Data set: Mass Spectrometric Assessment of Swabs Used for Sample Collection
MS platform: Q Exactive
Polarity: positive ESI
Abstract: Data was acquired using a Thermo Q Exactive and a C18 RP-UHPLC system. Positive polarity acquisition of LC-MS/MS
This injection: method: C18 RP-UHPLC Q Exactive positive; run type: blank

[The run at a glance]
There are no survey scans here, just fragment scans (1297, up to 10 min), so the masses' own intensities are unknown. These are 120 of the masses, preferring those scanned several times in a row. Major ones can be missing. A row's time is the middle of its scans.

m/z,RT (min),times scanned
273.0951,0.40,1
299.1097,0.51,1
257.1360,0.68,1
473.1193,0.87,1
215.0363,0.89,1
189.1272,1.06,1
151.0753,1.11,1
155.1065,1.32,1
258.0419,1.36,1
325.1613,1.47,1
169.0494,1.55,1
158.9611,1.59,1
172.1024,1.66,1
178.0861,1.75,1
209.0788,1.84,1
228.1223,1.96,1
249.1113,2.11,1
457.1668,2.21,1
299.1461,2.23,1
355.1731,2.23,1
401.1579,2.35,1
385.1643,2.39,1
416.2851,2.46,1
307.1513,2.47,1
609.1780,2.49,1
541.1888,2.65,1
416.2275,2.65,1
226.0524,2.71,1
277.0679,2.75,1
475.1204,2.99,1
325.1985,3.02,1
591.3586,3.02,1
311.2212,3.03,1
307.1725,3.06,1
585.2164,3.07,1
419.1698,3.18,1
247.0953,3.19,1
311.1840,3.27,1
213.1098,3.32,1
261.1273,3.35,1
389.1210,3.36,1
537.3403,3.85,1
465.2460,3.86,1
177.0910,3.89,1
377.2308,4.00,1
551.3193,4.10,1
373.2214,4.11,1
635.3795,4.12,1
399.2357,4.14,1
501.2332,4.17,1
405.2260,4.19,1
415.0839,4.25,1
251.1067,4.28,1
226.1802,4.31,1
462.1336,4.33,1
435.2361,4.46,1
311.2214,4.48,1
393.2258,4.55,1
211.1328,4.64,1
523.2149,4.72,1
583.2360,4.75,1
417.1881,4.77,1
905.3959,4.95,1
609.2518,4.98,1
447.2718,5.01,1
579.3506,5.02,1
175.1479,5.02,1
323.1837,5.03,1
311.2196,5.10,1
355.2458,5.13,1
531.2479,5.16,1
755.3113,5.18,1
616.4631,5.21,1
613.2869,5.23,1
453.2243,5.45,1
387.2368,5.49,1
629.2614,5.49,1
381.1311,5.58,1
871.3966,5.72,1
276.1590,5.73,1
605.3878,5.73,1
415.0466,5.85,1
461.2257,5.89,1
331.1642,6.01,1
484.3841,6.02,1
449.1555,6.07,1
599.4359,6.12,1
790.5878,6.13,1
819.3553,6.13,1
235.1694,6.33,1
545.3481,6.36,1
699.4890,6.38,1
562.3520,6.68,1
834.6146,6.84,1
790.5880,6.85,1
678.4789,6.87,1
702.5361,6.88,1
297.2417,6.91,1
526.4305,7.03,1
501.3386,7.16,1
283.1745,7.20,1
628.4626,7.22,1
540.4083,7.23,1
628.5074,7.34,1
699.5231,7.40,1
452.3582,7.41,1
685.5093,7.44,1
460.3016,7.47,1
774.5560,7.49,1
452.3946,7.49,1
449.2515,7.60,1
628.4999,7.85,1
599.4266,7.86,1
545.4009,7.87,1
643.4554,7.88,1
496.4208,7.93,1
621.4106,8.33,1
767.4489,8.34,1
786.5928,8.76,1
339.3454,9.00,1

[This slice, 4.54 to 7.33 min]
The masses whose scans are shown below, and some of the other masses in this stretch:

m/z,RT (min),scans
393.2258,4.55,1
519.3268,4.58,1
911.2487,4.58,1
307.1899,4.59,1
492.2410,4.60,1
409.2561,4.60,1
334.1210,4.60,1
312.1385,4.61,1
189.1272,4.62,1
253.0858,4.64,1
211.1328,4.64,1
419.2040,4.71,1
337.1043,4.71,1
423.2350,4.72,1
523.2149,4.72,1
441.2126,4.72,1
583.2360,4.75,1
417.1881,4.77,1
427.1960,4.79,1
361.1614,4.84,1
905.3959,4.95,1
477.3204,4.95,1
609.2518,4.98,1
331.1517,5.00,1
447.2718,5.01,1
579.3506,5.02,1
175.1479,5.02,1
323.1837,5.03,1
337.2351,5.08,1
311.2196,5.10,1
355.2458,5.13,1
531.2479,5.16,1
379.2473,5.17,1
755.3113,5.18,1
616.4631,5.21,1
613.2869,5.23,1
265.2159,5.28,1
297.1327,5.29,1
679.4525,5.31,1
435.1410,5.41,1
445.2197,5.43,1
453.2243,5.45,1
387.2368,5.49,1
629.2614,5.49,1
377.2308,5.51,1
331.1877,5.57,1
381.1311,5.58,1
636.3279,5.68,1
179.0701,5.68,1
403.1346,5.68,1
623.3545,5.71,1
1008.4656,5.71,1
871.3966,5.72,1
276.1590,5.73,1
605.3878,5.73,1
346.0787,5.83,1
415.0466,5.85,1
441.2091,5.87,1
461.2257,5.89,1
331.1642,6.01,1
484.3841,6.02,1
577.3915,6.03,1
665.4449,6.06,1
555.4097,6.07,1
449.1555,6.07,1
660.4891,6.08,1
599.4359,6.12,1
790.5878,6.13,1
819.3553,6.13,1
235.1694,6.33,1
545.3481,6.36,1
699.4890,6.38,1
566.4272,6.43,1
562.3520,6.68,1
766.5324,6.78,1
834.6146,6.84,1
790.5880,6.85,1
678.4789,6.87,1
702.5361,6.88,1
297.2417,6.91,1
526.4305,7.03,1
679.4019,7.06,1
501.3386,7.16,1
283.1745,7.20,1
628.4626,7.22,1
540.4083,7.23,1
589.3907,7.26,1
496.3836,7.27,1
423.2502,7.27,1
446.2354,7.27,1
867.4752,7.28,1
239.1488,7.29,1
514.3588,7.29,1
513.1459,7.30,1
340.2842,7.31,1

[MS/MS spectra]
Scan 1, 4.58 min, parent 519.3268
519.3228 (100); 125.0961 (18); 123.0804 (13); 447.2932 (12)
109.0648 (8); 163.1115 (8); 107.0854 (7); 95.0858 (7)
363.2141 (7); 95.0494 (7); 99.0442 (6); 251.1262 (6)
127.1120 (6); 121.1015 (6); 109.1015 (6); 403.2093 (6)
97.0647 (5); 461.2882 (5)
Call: Small ions: 127.1120 C8H15O+, 125.0961 C8H13O+, 123.0804 C8H11O+, 121.1015 C9H13+, 109.1015 C8H13+, 109.0648 C7H9O+, 107.0854 C8H11+, 99.0442 C5H7O2+, 95.0858 C7H11+, 95.0494 C6H7O+.

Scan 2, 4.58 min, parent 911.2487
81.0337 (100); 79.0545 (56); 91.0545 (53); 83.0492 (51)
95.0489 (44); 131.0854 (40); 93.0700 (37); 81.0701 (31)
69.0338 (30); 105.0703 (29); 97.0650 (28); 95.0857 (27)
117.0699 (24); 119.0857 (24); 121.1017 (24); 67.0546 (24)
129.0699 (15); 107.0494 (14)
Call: Small ions: 131.0854 C10H11+, 129.0699 C10H9+, 121.1017 C9H13+, 119.0857 C9H11+, 117.0699 C9H9+, 107.0494 C7H7O+, 105.0703 C8H9+, 97.0650 C6H9O+, 95.0857 C7H11+, 93.0700 C7H9+, 91.0545 C7H7+, 83.0492 C5H7O+, 81.0701 C6H9+, 81.0337 C5H5O+, 79.0545 C6H7+, 69.0338 C4H5O+, 67.0546 C5H7+. Possible markers: 91.0545 (benzyl or tropylium).

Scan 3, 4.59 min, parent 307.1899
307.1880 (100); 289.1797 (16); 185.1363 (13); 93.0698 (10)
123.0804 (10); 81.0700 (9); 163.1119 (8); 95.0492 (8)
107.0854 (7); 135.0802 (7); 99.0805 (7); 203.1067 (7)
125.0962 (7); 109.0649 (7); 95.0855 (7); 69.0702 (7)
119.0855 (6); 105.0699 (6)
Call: Losses from the precursor: H2O to 289.1797. Small ions: 163.1119 C11H15O+, 125.0962 C8H13O+, 123.0804 C8H11O+, 119.0855 C9H11+, 109.0649 C7H9O+, 107.0854 C8H11+, 105.0699 C8H9+, 99.0805 C6H11O+, 95.0855 C7H11+, 95.0492 C6H7O+, 93.0698 C7H9+, 81.0700 C6H9+, 69.0702 C5H9+.

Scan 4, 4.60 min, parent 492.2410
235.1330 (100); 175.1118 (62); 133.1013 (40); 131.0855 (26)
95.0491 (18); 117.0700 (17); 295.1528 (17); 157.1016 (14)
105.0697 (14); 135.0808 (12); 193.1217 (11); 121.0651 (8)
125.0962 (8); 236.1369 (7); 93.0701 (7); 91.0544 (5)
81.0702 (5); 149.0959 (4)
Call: Likely formula C22H34O11 ([M+NH4]+, ion C22H38NO11+).
Annotated peaks: 235.1330 = C14H19O3+; 193.1217 = C12H17O2+; 175.1118 = C12H15O+; 157.1016 = C12H13+; 149.0959 = C10H13O+; 135.0808 = C9H11O+; 133.1013 = C10H13+; 131.0855 = C10H11+; 125.0962 = C8H13O+; 121.0651 = C8H9O+; 117.0700 = C9H9+; 105.0697 = C8H9+; 95.0491 = C6H7O+; 93.0701 = C7H9+; 91.0544 = C7H7+; 81.0702 = C6H9+

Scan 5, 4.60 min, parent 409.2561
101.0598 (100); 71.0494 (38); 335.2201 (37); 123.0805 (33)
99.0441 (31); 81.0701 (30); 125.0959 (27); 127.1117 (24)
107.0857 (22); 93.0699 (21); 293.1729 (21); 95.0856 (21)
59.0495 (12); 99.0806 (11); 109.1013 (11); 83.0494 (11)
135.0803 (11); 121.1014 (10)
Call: Small ions: 127.1117 C8H15O+, 123.0805 C8H11O+, 121.1014 C9H13+, 109.1013 C8H13+, 107.0857 C8H11+, 101.0598 C5H9O2+, 99.0806 C6H11O+, 99.0441 C5H7O2+, 95.0856 C7H11+, 93.0699 C7H9+, 83.0494 C5H7O+, 81.0701 C6H9+, 71.0494 C4H7O+, 59.0495 C3H7O+. Tentative formulas, best first: C21H38NaO6+, score 0.37; C21H36F3O4+, score 0.09.

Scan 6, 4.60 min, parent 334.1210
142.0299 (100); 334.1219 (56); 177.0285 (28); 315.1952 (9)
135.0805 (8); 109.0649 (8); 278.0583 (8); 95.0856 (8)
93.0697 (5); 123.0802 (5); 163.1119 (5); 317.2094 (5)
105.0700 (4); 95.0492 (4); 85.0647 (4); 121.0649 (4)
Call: Likely formula C12H26NO4PS ([M+Na]+, ion C12H26NNaO4PS+). This ion alone may not settle the call.
Annotated peaks: 334.1219 = precursor; 278.0583 = C8H18NNaO4PS+ (loss of C4H8); 177.0285 = C4H11NaO4P+; 163.1119 = C11H15O+; 142.0299 = C4H9NNaOS+; 135.0805 = C9H11O+; 123.0802 = C8H11O+; 121.0649 = C8H9O+; 109.0649 = C7H9O+; 105.0700 = C8H9+; 95.0856 = C7H11+; 95.0492 = C6H7O+; 93.0697 = C7H9+; 85.0647 = C5H9O+

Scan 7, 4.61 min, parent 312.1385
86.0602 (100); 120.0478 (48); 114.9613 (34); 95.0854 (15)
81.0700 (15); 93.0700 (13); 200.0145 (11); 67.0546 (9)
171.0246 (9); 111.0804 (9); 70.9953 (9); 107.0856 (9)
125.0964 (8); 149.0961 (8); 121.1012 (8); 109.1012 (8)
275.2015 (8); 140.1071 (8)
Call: Appears at about the same time as scan 6, and the two masses fit one molecule, C12H26NO4PS, as [M+Na]+ there and [M+H]+ here. So this ion is probably C12H27NO4PS+.
Annotated peaks: 200.0145 = C4H11NO4PS+; 171.0246 = C4H12O3PS+; 149.0961 = C10H13O+; 140.1071 = C8H14NO+; 125.0964 = C8H13O+; 121.1012 = C9H13+; 120.0478 = C4H10NOS+; 114.9613 = H4O3PS+; 111.0804 = C7H11O+; 109.1012 = C8H13+; 107.0856 = C8H11+; 95.0854 = C7H11+; 93.0700 = C7H9+; 86.0602 = C4H8NO+; 81.0700 = C6H9+; 70.9953 = C3H3S+; 67.0546 = C5H7+

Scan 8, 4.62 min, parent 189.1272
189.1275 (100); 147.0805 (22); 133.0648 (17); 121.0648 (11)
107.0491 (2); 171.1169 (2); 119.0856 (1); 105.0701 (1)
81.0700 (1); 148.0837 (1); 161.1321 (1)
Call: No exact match. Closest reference: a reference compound, Cc1ccc2c(c1)C1(C(C)C)CCC2(C)OO1 ([M+H-H2O]+ 215.1430), shifted by -26.0157 (-C2H2). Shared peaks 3, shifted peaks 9. Ion formula C13H17O+. Treat the relationship as a lead only.
Annotated peaks: 189.1275 = precursor; 171.1169 = C13H15+ (loss of H2O); 161.1321 = C12H17+ (loss of CO); 147.0805 = C10H11O+ (loss of C3H6); 133.0648 = C9H9O+ (loss of C4H8); 121.0648 = C8H9O+ (loss of C5H8); 119.0856 = C9H11+ (loss of C4H6O); 105.0701 = C8H9+ (loss of C5H8O); 81.0700 = C6H9+

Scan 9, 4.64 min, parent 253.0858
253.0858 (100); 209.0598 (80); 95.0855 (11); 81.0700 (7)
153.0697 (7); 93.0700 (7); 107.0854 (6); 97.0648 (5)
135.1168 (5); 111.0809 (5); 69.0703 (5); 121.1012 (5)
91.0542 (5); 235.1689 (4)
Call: Likely formula C16H12O3 ([M+H]+, ion C16H13O3+).
Candidates, with the chance of each: spiro[1,3-dioxolane-2,10'-anthracene]-9'-one, O=C1c2ccccc2C2(OCCO2)c2ccccc21 as [M+H]+ 38%; 2-hydroxyethyl 4-benzoylbenzoate, O=C(OCCO)c1ccc(C(=O)c2ccccc2)cc1 as [M+H-H2O]+ 9%; none of these 53%
Annotated peaks: 253.0858 = precursor; 209.0598 = C14H9O2+ (loss of C2H4O); 153.0697 = C12H9+; 91.0542 = C7H7+

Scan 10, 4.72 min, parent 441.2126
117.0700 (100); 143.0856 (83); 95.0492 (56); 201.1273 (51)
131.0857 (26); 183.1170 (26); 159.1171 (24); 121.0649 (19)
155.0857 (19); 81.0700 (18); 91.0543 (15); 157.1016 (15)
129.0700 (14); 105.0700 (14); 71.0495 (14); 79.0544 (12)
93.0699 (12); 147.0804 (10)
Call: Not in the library, but it fragments like a known compound (C=CC1(C)CC(OC(=O)C(=C)C(O)CO)C(C(=C)C(=O)OC)C(O)C1C(=C)CO) offset by +30.0106 = +CH2O. 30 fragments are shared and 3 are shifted. Ion C22H33O9+, neutral C22H32O9. Treat the relationship as a lead only.
Annotated peaks: 201.1273 = C14H17O+; 183.1170 = C14H15+; 159.1171 = C12H15+; 157.1016 = C12H13+; 155.0857 = C12H11+; 147.0804 = C10H11O+; 143.0856 = C11H11+; 131.0857 = C10H11+; 129.0700 = C10H9+; 121.0649 = C8H9O+; 117.0700 = C9H9+; 105.0700 = C8H9+; 95.0492 = C6H7O+; 93.0699 = C7H9+; 91.0543 = C7H7+; 81.0700 = C6H9+; 79.0544 = C6H7+

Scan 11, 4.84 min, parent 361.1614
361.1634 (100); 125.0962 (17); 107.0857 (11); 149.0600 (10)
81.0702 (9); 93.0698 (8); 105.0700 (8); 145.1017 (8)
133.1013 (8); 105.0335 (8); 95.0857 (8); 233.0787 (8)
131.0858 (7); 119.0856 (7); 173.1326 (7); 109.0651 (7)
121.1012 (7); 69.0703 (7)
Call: The ion is C18H26NaO6+. This ion alone may not settle the call.
Annotated peaks: 361.1634 = precursor; 233.0787 = C11H14NaO4+; 173.1326 = C13H17+; 149.0600 = C9H9O2+; 145.1017 = C11H13+; 133.1013 = C10H13+; 131.0858 = C10H11+; 125.0962 = C8H13O+; 121.1012 = C9H13+; 119.0856 = C9H11+; 109.0651 = C7H9O+; 107.0857 = C8H11+; 105.0700 = C8H9+; 105.0335 = C7H5O+; 95.0857 = C7H11+; 93.0698 = C7H9+; 81.0702 = C6H9+; 69.0703 = C5H9+

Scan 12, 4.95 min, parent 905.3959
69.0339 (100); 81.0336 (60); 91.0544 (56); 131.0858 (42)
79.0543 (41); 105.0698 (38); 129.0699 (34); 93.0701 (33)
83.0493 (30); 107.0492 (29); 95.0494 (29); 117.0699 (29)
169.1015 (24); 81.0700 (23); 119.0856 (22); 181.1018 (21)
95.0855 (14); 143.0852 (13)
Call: Small ions: 169.1015 C13H13+, 143.0852 C11H11+, 131.0858 C10H11+, 129.0699 C10H9+, 119.0856 C9H11+, 117.0699 C9H9+, 107.0492 C7H7O+, 105.0698 C8H9+, 95.0855 C7H11+, 95.0494 C6H7O+, 93.0701 C7H9+, 91.0544 C7H7+, 83.0493 C5H7O+, 81.0700 C6H9+, 81.0336 C5H5O+, 79.0543 C6H7+, 69.0339 C4H5O+. Possible markers: 91.0544 (benzyl or tropylium).

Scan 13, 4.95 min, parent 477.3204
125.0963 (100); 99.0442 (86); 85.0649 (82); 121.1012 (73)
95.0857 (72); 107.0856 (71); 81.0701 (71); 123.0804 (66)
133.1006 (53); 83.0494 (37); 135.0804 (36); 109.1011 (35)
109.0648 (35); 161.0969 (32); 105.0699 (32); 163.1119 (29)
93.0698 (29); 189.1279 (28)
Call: The ion is C28H45O6+.
Annotated peaks: 189.1279 = C13H17O+; 163.1119 = C11H15O+; 161.0969 = C11H13O+; 135.0804 = C9H11O+; 133.1006 = C10H13+; 125.0963 = C8H13O+; 123.0804 = C8H11O+; 121.1012 = C9H13+; 109.1011 = C8H13+; 109.0648 = C7H9O+; 107.0856 = C8H11+; 105.0699 = C8H9+; 99.0442 = C5H7O2+; 95.0857 = C7H11+; 93.0698 = C7H9+; 85.0649 = C5H9O+; 83.0494 = C5H7O+; 81.0701 = C6H9+

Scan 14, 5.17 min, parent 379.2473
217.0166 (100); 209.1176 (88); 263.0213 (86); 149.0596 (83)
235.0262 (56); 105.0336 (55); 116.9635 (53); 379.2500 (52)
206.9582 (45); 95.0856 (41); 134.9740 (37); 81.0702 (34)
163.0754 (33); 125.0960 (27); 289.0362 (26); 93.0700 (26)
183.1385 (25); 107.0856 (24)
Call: Tentative composition C22H35O5+.
Candidates for C22H34O5 [M+H]+, with the chance of each: 1,9-dideoxyforskolin, C=CC1(C)CC(=O)C2C3(C)CCCC(C)(C)C3C(O)C(OC(C)=O)C2(C)O1 18%; vitexilactone, CC(=O)OC1CC(C)C(O)(CCC2=CC(=O)OC2)C2(C)CCCC(C)(C)C12 11%; none of these 71%
Annotated peaks: 379.2500 = precursor; 209.1176 = C12H17O3+; 183.1385 = C11H19O2+; 163.0754 = C10H11O2+; 149.0596 = C9H9O2+; 125.0960 = C8H13O+; 107.0856 = C8H11+; 105.0336 = C7H5O+; 95.0856 = C7H11+; 93.0700 = C7H9+; 81.0702 = C6H9+

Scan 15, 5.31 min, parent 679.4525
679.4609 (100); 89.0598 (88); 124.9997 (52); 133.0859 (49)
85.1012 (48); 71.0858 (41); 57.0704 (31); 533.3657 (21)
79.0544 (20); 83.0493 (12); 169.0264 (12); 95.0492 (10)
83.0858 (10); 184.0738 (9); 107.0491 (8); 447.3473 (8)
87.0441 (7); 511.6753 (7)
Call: Small ions: 133.0859 C6H13O3+, 107.0491 C7H7O+, 95.0492 C6H7O+, 89.0598 C4H9O2+, 87.0441 C4H7O2+, 85.1012 C6H13+, 83.0858 C6H11+, 83.0493 C5H7O+, 79.0544 C6H7+, 71.0858 C5H11+, 57.0704 C4H9+. Possible markers: 133.0859 (polyethylene glycol unit), 89.0598 (polyethylene glycol unit).

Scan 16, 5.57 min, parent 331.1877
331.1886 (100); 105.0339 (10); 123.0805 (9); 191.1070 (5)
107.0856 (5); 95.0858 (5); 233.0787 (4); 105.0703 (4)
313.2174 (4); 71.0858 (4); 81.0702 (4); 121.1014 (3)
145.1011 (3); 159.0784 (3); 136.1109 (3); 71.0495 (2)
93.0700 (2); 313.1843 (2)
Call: Likely formula C18H28O4 ([M+Na]+, ion C18H28NaO4+).
Candidates for C18H28O4 [M+Na]+, with the chance of each: 8-hydroxy-14-pentyl-1-oxacyclotetradec-5-yne-2,10-dione, CCCCCC1CCCC(=O)CC(O)CC#CCCC(=O)O1 9%; CCCCCC(O)C=CC1=C(CCCCC(=O)O)CCC1=O 7%; CCC=CC=CC1(C)OC(CCCCC)C(C(=O)OC)C1=O 4%; none of these 80%
Annotated peaks: 331.1886 = precursor; 233.0787 = C11H14NaO4+ (loss of C7H14); 191.1070 = C12H15O2+; 159.0784 = C9H12NaO+; 145.1011 = C11H13+; 123.0805 = C8H11O+; 121.1014 = C9H13+; 107.0856 = C8H11+; 105.0703 = C8H9+; 105.0339 = C7H5O+; 95.0858 = C7H11+; 93.0700 = C7H9+; 81.0702 = C6H9+; 71.0858 = C5H11+; 71.0495 = C4H7O+

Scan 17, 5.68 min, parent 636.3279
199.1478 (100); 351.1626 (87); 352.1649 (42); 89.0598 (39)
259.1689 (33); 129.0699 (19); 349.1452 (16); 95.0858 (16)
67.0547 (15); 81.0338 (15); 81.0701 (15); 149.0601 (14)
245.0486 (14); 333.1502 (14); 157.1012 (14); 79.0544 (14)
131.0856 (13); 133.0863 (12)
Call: Small ions: 157.1012 C12H13+, 133.0863 C6H13O3+, 131.0856 C10H11+, 129.0699 C10H9+, 95.0858 C7H11+, 89.0598 C4H9O2+, 81.0701 C6H9+, 81.0338 C5H5O+, 79.0544 C6H7+, 67.0547 C5H7+. Possible markers: 89.0598 (polyethylene glycol unit). Tentative formulas, best first: C35H46N3O8+, score 0.09.

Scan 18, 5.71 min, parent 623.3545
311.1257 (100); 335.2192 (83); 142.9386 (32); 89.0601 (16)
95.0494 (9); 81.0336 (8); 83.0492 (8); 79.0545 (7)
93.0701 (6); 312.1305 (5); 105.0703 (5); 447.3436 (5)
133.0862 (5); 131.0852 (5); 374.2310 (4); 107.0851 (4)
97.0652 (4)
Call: Small ions: 105.0703 C8H9+, 95.0494 C6H7O+, 93.0701 C7H9+, 89.0601 C4H9O2+, 83.0492 C5H7O+, 81.0336 C5H5O+, 79.0545 C6H7+. Possible markers: 89.0601 (polyethylene glycol unit).

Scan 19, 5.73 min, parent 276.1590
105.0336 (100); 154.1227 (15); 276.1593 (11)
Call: Likely formula C16H21NO3 ([M+H]+, ion C16H22NO3+).
Annotated peaks: 276.1593 = precursor; 154.1227 = C9H16NO+; 105.0336 = C7H5O+

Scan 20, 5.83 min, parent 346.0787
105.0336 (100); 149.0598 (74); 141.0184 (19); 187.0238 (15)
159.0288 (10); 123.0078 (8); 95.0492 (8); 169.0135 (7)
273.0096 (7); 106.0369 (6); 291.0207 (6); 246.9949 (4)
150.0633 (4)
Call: Small ions: 95.0492 C6H7O+.

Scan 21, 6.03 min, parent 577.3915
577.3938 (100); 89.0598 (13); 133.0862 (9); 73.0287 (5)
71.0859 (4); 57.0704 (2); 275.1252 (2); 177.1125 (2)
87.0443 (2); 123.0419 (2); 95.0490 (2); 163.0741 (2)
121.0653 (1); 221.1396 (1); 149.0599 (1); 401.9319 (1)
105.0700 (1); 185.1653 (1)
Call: Likely formula C28H58O10 ([M+Na]+, ion C28H58NaO10+). This ion alone may not settle the call.
Annotated peaks: 577.3938 = precursor; 177.1125 = C8H17O4+; 149.0599 = C9H9O2+; 133.0862 = C6H13O3+; 121.0653 = C8H9O+; 105.0700 = C8H9+; 95.0490 = C6H7O+; 89.0598 = C4H9O2+; 87.0443 = C4H7O2+; 73.0287 = C3H5O2+; 71.0859 = C5H11+; 57.0704 = C4H9+

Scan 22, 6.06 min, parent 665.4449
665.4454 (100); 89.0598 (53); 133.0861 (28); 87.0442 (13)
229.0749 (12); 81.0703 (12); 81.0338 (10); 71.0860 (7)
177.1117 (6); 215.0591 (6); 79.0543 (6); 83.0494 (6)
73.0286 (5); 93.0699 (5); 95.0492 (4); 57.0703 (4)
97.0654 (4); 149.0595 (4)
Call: Likely formula C32H66O12 ([M+Na]+, ion C32H66NaO12+). Likely class: Organooxygen compounds. This ion alone may not settle the call.
Annotated peaks: 665.4454 = precursor; 177.1117 = C8H17O4+; 149.0595 = C9H9O2+; 133.0861 = C6H13O3+; 97.0654 = C6H9O+; 95.0492 = C6H7O+; 93.0699 = C7H9+; 89.0598 = C4H9O2+; 87.0442 = C4H7O2+; 83.0494 = C5H7O+; 81.0703 = C6H9+; 81.0338 = C5H5O+; 79.0543 = C6H7+; 73.0286 = C3H5O2+; 71.0860 = C5H11+; 57.0703 = C4H9+

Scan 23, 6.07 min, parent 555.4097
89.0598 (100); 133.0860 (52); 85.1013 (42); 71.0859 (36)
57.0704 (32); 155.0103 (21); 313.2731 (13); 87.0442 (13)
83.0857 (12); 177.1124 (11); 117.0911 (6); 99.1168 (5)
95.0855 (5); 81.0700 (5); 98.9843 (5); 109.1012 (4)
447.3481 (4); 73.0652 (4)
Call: Elutes with scan 21, and together they fit one molecule, C28H58O10, as [M+Na]+ there and [M+H]+ here. Tentatively CCCCCCCCCCOCCOCCOCCOCCOCCOCCOCCOCCOCCO or a related isomer (C28H58O10, [M+H]+).
Annotated peaks: 177.1124 = C8H17O4+; 133.0860 = C6H13O3+; 117.0911 = C6H13O2+; 109.1012 = C8H13+; 99.1168 = C7H15+; 95.0855 = C7H11+; 89.0598 = C4H9O2+; 87.0442 = C4H7O2+; 85.1013 = C6H13+; 83.0857 = C6H11+; 81.0700 = C6H9+; 73.0652 = C4H9O+; 71.0859 = C5H11+; 57.0704 = C4H9+

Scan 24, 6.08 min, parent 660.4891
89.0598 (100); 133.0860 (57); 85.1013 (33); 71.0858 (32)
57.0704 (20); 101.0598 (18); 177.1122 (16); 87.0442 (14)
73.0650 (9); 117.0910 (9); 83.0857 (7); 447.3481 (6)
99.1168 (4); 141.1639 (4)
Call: Comes out with scan 22, and together they fit one molecule, C32H66O12, as [M+Na]+ there and [M+NH4]+ here. Tentatively CCCCCCCCCCOCCOCCOCCOCCOCCOCCOCCOCCOCCOCCOCCO or a related isomer (C32H66O12, [M+NH4]+).
Annotated peaks: 177.1122 = C8H17O4+; 141.1639 = C10H21+; 133.0860 = C6H13O3+; 117.0910 = C6H13O2+; 101.0598 = C5H9O2+; 99.1168 = C7H15+; 89.0598 = C4H9O2+; 87.0442 = C4H7O2+; 85.1013 = C6H13+; 83.0857 = C6H11+; 73.0650 = C4H9O+; 71.0858 = C5H11+; 57.0704 = C4H9+

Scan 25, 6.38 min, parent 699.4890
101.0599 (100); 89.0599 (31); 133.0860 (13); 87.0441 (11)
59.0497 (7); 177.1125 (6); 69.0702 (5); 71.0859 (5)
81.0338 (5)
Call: Tentative formulas, best first: C35H71O13+, score 0.71; C36H67N4O9+, score 0.23. Top candidate: [M+H]+ of C35H70O13. If C35H71O13+: assigned product ions: 177.1125 C8H17O4+, 133.0860 C6H13O3+, 101.0599 C5H9O2+, 89.0599 C4H9O2+, 87.0441 C4H7O2+, 81.0338 C5H5O+, 71.0859 C5H11+, 69.0702 C5H9+, 59.0497 C3H7O+.

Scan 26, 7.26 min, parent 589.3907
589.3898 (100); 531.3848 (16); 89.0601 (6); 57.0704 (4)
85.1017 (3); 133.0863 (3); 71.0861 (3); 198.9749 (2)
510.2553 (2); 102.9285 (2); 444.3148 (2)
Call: Tentatively CCCCCCCCCCCCCOCCOCCOCCOCCOCCOCCOCCOCC(=O)O or a related isomer (C29H58O10, [M+Na]+).
Annotated peaks: 589.3898 = precursor; 531.3848 = C27H56NaO8+ (loss of C2H2O2); 133.0863 = C6H13O3+; 89.0601 = C4H9O2+; 85.1017 = C6H13+; 71.0861 = C5H11+; 57.0704 = C4H9+

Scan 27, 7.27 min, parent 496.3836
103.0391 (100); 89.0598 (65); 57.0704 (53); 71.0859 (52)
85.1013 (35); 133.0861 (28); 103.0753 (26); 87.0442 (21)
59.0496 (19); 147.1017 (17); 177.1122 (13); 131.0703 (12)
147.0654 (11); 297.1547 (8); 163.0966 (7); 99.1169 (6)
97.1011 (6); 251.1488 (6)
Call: Tentatively CCCCCCCCCCCCCOCCOCCOCCOCCOCCOCC(=O)O or a related isomer (C25H50O8, [M+NH4]+).
Annotated peaks: 297.1547 = C12H25O8+; 251.1488 = C11H23O6+; 177.1122 = C8H17O4+; 163.0966 = C7H15O4+; 147.1017 = C7H15O3+; 147.0654 = C6H11O4+; 133.0861 = C6H13O3+; 131.0703 = C6H11O3+; 103.0753 = C5H11O2+; 103.0391 = C4H7O3+; 99.1169 = C7H15+; 97.1011 = C7H13+; 89.0598 = C4H9O2+; 87.0442 = C4H7O2+; 85.1013 = C6H13+; 71.0859 = C5H11+; 59.0496 = C3H7O+; 57.0704 = C4H9+

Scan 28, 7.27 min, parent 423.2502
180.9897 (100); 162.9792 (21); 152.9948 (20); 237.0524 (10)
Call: [M+H]+ of C20H39O7P; best candidate, uncertain: dibutyl 2-dibutoxyphosphorylbutanedioate, CCCCOC(=O)CC(C(=O)OCCCC)P(=O)(OCCCC)OCCCC.
Candidates for C20H39O7P [M+H]+, with the chance of each: dibutyl 2-dibutoxyphosphorylbutanedioate, CCCCOC(=O)CC(C(=O)OCCCC)P(=O)(OCCCC)OCCCC 63%; none of these 37%
Annotated peaks: 237.0524 = C8H14O6P+; 180.9897 = C4H6O6P+; 162.9792 = C4H4O5P+; 152.9948 = C3H6O5P+

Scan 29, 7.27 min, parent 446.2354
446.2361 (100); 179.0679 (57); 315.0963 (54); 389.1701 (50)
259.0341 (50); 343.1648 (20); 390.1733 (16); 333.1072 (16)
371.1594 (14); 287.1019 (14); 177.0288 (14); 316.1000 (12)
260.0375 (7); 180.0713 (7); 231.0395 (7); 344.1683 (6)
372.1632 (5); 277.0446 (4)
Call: Likely formula C20H39O7P ([M+Na]+, ion C20H39NaO7P+). The selected precursor is its M+1 isotope peak.

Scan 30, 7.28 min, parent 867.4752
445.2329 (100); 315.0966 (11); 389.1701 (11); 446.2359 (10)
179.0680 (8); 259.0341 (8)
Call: Appears at about the same time as scan 28, and together they fit one molecule, C20H39O7P, as [M+H]+ there and [2M+Na]+ here. The ion is then C40H78NaO14P2+.
Annotated peaks: 445.2329 = C20H39NaO7P+; 389.1701 = C16H31NaO7P+; 315.0966 = C12H21NaO6P+; 259.0341 = C8H13NaO6P+; 179.0680 = C8H12NaO3+

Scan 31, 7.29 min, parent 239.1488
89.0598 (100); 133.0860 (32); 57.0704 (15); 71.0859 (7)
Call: Likely pentaethylene glycol, OCCOCCOCCOCCOCCO (C10H22O6, [M+H]+).
Candidates for C10H22O6 [M+H]+, with the chance of each: pentaethylene glycol, OCCOCCOCCOCCOCCO 88%; none of these 12%
Annotated peaks: 133.0860 = C6H13O3+ (*CCOCCOCCO); 89.0598 = C4H9O2+ (*CCOCCO); 71.0859 = C5H11+; 57.0704 = C4H9+

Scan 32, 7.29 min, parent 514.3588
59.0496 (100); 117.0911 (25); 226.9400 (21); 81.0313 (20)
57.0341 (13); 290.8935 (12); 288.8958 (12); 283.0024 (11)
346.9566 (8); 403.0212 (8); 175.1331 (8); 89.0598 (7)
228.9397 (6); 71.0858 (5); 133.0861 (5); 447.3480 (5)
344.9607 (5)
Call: Small ions: 133.0861 C6H13O3+, 117.0911 C6H13O2+, 89.0598 C4H9O2+, 71.0858 C5H11+, 59.0496 C3H7O+, 57.0341 C3H5O+. Tentative formulas, best first: C24H52NO10+, score 0.13.

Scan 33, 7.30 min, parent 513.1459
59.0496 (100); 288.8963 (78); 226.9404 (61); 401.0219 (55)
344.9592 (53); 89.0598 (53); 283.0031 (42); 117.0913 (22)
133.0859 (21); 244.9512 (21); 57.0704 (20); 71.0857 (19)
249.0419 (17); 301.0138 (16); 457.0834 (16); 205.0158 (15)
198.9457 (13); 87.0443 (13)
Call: Losses from the precursor: C4H8 to 457.0834. Small ions: 133.0859 C6H13O3+, 117.0913 C6H13O2+, 89.0598 C4H9O2+, 87.0443 C4H7O2+, 71.0857 C5H11+, 59.0496 C3H7O+, 57.0704 C4H9+. Possible markers: 133.0859 (polyethylene glycol unit), 89.0598 (polyethylene glycol unit).

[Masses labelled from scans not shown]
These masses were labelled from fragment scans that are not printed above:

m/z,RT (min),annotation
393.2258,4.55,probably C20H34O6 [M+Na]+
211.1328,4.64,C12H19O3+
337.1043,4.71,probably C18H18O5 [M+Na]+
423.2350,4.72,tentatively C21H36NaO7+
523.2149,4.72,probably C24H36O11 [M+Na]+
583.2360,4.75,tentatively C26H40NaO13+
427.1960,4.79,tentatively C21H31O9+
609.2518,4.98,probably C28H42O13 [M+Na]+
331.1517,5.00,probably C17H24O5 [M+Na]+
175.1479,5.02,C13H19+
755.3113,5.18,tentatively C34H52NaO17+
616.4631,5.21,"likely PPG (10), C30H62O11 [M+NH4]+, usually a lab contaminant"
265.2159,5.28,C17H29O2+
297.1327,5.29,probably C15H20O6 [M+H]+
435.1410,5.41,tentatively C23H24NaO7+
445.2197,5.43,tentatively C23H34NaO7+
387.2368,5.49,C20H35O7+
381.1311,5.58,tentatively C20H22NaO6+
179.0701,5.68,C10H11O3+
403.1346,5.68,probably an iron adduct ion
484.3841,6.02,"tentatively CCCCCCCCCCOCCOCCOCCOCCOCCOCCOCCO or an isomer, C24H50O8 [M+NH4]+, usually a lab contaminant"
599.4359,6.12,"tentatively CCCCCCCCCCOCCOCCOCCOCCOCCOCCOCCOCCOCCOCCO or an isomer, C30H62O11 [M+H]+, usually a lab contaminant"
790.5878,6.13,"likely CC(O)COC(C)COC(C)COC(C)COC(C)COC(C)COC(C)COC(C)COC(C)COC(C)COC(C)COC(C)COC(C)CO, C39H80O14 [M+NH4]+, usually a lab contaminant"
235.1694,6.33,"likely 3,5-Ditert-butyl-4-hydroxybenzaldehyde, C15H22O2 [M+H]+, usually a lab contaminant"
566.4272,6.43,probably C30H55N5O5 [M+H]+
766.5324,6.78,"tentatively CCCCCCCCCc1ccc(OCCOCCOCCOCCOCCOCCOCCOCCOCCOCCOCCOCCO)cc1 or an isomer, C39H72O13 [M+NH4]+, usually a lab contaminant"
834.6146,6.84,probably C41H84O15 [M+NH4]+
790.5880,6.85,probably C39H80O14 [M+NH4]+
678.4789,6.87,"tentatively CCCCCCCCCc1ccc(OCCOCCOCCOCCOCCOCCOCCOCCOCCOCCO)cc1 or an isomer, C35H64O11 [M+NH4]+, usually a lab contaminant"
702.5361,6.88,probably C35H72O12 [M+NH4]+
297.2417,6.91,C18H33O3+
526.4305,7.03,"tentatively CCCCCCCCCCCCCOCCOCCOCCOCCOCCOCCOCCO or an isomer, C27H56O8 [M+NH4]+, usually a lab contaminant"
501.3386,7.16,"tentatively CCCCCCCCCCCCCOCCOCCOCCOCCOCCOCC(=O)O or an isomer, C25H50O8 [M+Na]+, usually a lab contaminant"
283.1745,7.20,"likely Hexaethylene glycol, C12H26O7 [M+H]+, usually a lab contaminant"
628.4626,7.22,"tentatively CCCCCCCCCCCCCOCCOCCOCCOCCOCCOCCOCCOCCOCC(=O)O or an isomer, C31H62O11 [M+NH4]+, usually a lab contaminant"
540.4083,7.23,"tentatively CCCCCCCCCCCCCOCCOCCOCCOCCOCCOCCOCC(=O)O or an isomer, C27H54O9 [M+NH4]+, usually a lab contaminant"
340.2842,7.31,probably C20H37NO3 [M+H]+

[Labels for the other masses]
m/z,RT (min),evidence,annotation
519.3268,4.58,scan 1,unlabelled
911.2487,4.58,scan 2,unlabelled
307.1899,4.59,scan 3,unlabelled
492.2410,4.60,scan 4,probably C22H34O11 [M+NH4]+
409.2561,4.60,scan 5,unlabelled
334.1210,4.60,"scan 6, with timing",probably [M+Na]+ of the molecule that gives 312.1385 (C12H26NO4PS)
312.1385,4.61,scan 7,probably C12H26NO4PS [M+H]+
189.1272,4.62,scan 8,C13H17O+
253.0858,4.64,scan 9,probably C16H12O3 [M+H]+
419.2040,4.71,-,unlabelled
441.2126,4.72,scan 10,C22H33O9+
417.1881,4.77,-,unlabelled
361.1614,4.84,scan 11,probably C18H26NaO6+
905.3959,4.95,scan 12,unlabelled
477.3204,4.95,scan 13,C28H45O6+
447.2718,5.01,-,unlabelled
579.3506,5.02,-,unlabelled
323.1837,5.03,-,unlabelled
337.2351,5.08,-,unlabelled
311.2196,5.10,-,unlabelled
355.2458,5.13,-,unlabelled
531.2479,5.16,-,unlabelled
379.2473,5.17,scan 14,tentatively C22H35O5+
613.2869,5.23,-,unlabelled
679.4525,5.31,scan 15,unlabelled
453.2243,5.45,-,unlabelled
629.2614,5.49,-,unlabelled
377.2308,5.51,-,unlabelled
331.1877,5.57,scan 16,probably C18H28O4 [M+Na]+
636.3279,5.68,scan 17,unlabelled
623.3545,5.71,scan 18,unlabelled
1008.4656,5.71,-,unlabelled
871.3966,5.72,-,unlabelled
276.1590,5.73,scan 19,probably C16H21NO3 [M+H]+
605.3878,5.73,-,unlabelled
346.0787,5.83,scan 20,unlabelled
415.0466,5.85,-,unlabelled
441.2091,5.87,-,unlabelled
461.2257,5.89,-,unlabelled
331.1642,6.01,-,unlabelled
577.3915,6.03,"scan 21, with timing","probably [M+Na]+ of the molecule that gives 555.4097 (tentatively CCCCCCCCCCOCCOCCOCCOCCOCCOCCOCCOCCOCCO or an isomer), usually a lab contaminant"
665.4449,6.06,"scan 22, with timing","probably [M+Na]+ of the molecule that gives 660.4891 (tentatively CCCCCCCCCCOCCOCCOCCOCCOCCOCCOCCOCCOCCOCCOCCO or an isomer), usually a lab contaminant"
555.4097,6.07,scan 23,"tentatively CCCCCCCCCCOCCOCCOCCOCCOCCOCCOCCOCCOCCO or an isomer, C28H58O10 [M+H]+, usually a lab contaminant"
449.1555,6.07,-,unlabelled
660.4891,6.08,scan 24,"tentatively CCCCCCCCCCOCCOCCOCCOCCOCCOCCOCCOCCOCCOCCOCCO or an isomer, C32H66O12 [M+NH4]+, usually a lab contaminant"
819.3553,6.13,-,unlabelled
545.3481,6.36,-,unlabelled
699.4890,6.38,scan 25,unlabelled
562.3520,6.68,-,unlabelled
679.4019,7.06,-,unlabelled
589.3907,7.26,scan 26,"tentatively CCCCCCCCCCCCCOCCOCCOCCOCCOCCOCCOCCOCC(=O)O or an isomer, C29H58O10 [M+Na]+, usually a lab contaminant"
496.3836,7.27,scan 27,"tentatively CCCCCCCCCCCCCOCCOCCOCCOCCOCCOCC(=O)O or an isomer, C25H50O8 [M+NH4]+, usually a lab contaminant"
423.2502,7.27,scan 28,"tentatively dibutyl 2-dibutoxyphosphorylbutanedioate, C20H39O7P [M+H]+, usually a lab contaminant"
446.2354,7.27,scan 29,perhaps an isotope peak of C20H39NaO7P+
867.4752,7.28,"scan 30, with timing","probably [2M+Na]+ of the molecule that gives 423.2502 (tentatively dibutyl 2-dibutoxyphosphorylbutanedioate), usually a lab contaminant"
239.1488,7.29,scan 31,"likely pentaethylene glycol, C10H22O6 [M+H]+, usually a lab contaminant"
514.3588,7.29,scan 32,unlabelled
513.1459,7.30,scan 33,unlabelled

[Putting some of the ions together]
- At 4.61 min, 2 masses probably come from one molecule, C12H26NO4PS: 312.1385 [M+H]+ and 334.1210 [M+Na]+.
- At 6.07 min, 2 masses probably come from one molecule, tentatively CCCCCCCCCCOCCOCCOCCOCCOCCOCCOCCOCCOCCO or an isomer (C28H58O10), usually a lab contaminant: 555.4097 [M+H]+ and 577.3915 [M+Na]+.
- At 6.08 min, 2 masses probably come from one molecule, tentatively CCCCCCCCCCOCCOCCOCCOCCOCCOCCOCCOCCOCCOCCOCCO or an isomer (C32H66O12), usually a lab contaminant: 660.4891 [M+NH4]+ and 665.4449 [M+Na]+.
- At 7.27 min, 2 masses probably come from one molecule, tentatively dibutyl 2-dibutoxyphosphorylbutanedioate (C20H39O7P), usually a lab contaminant: 423.2502 [M+H]+ and 867.4752 [2M+Na]+.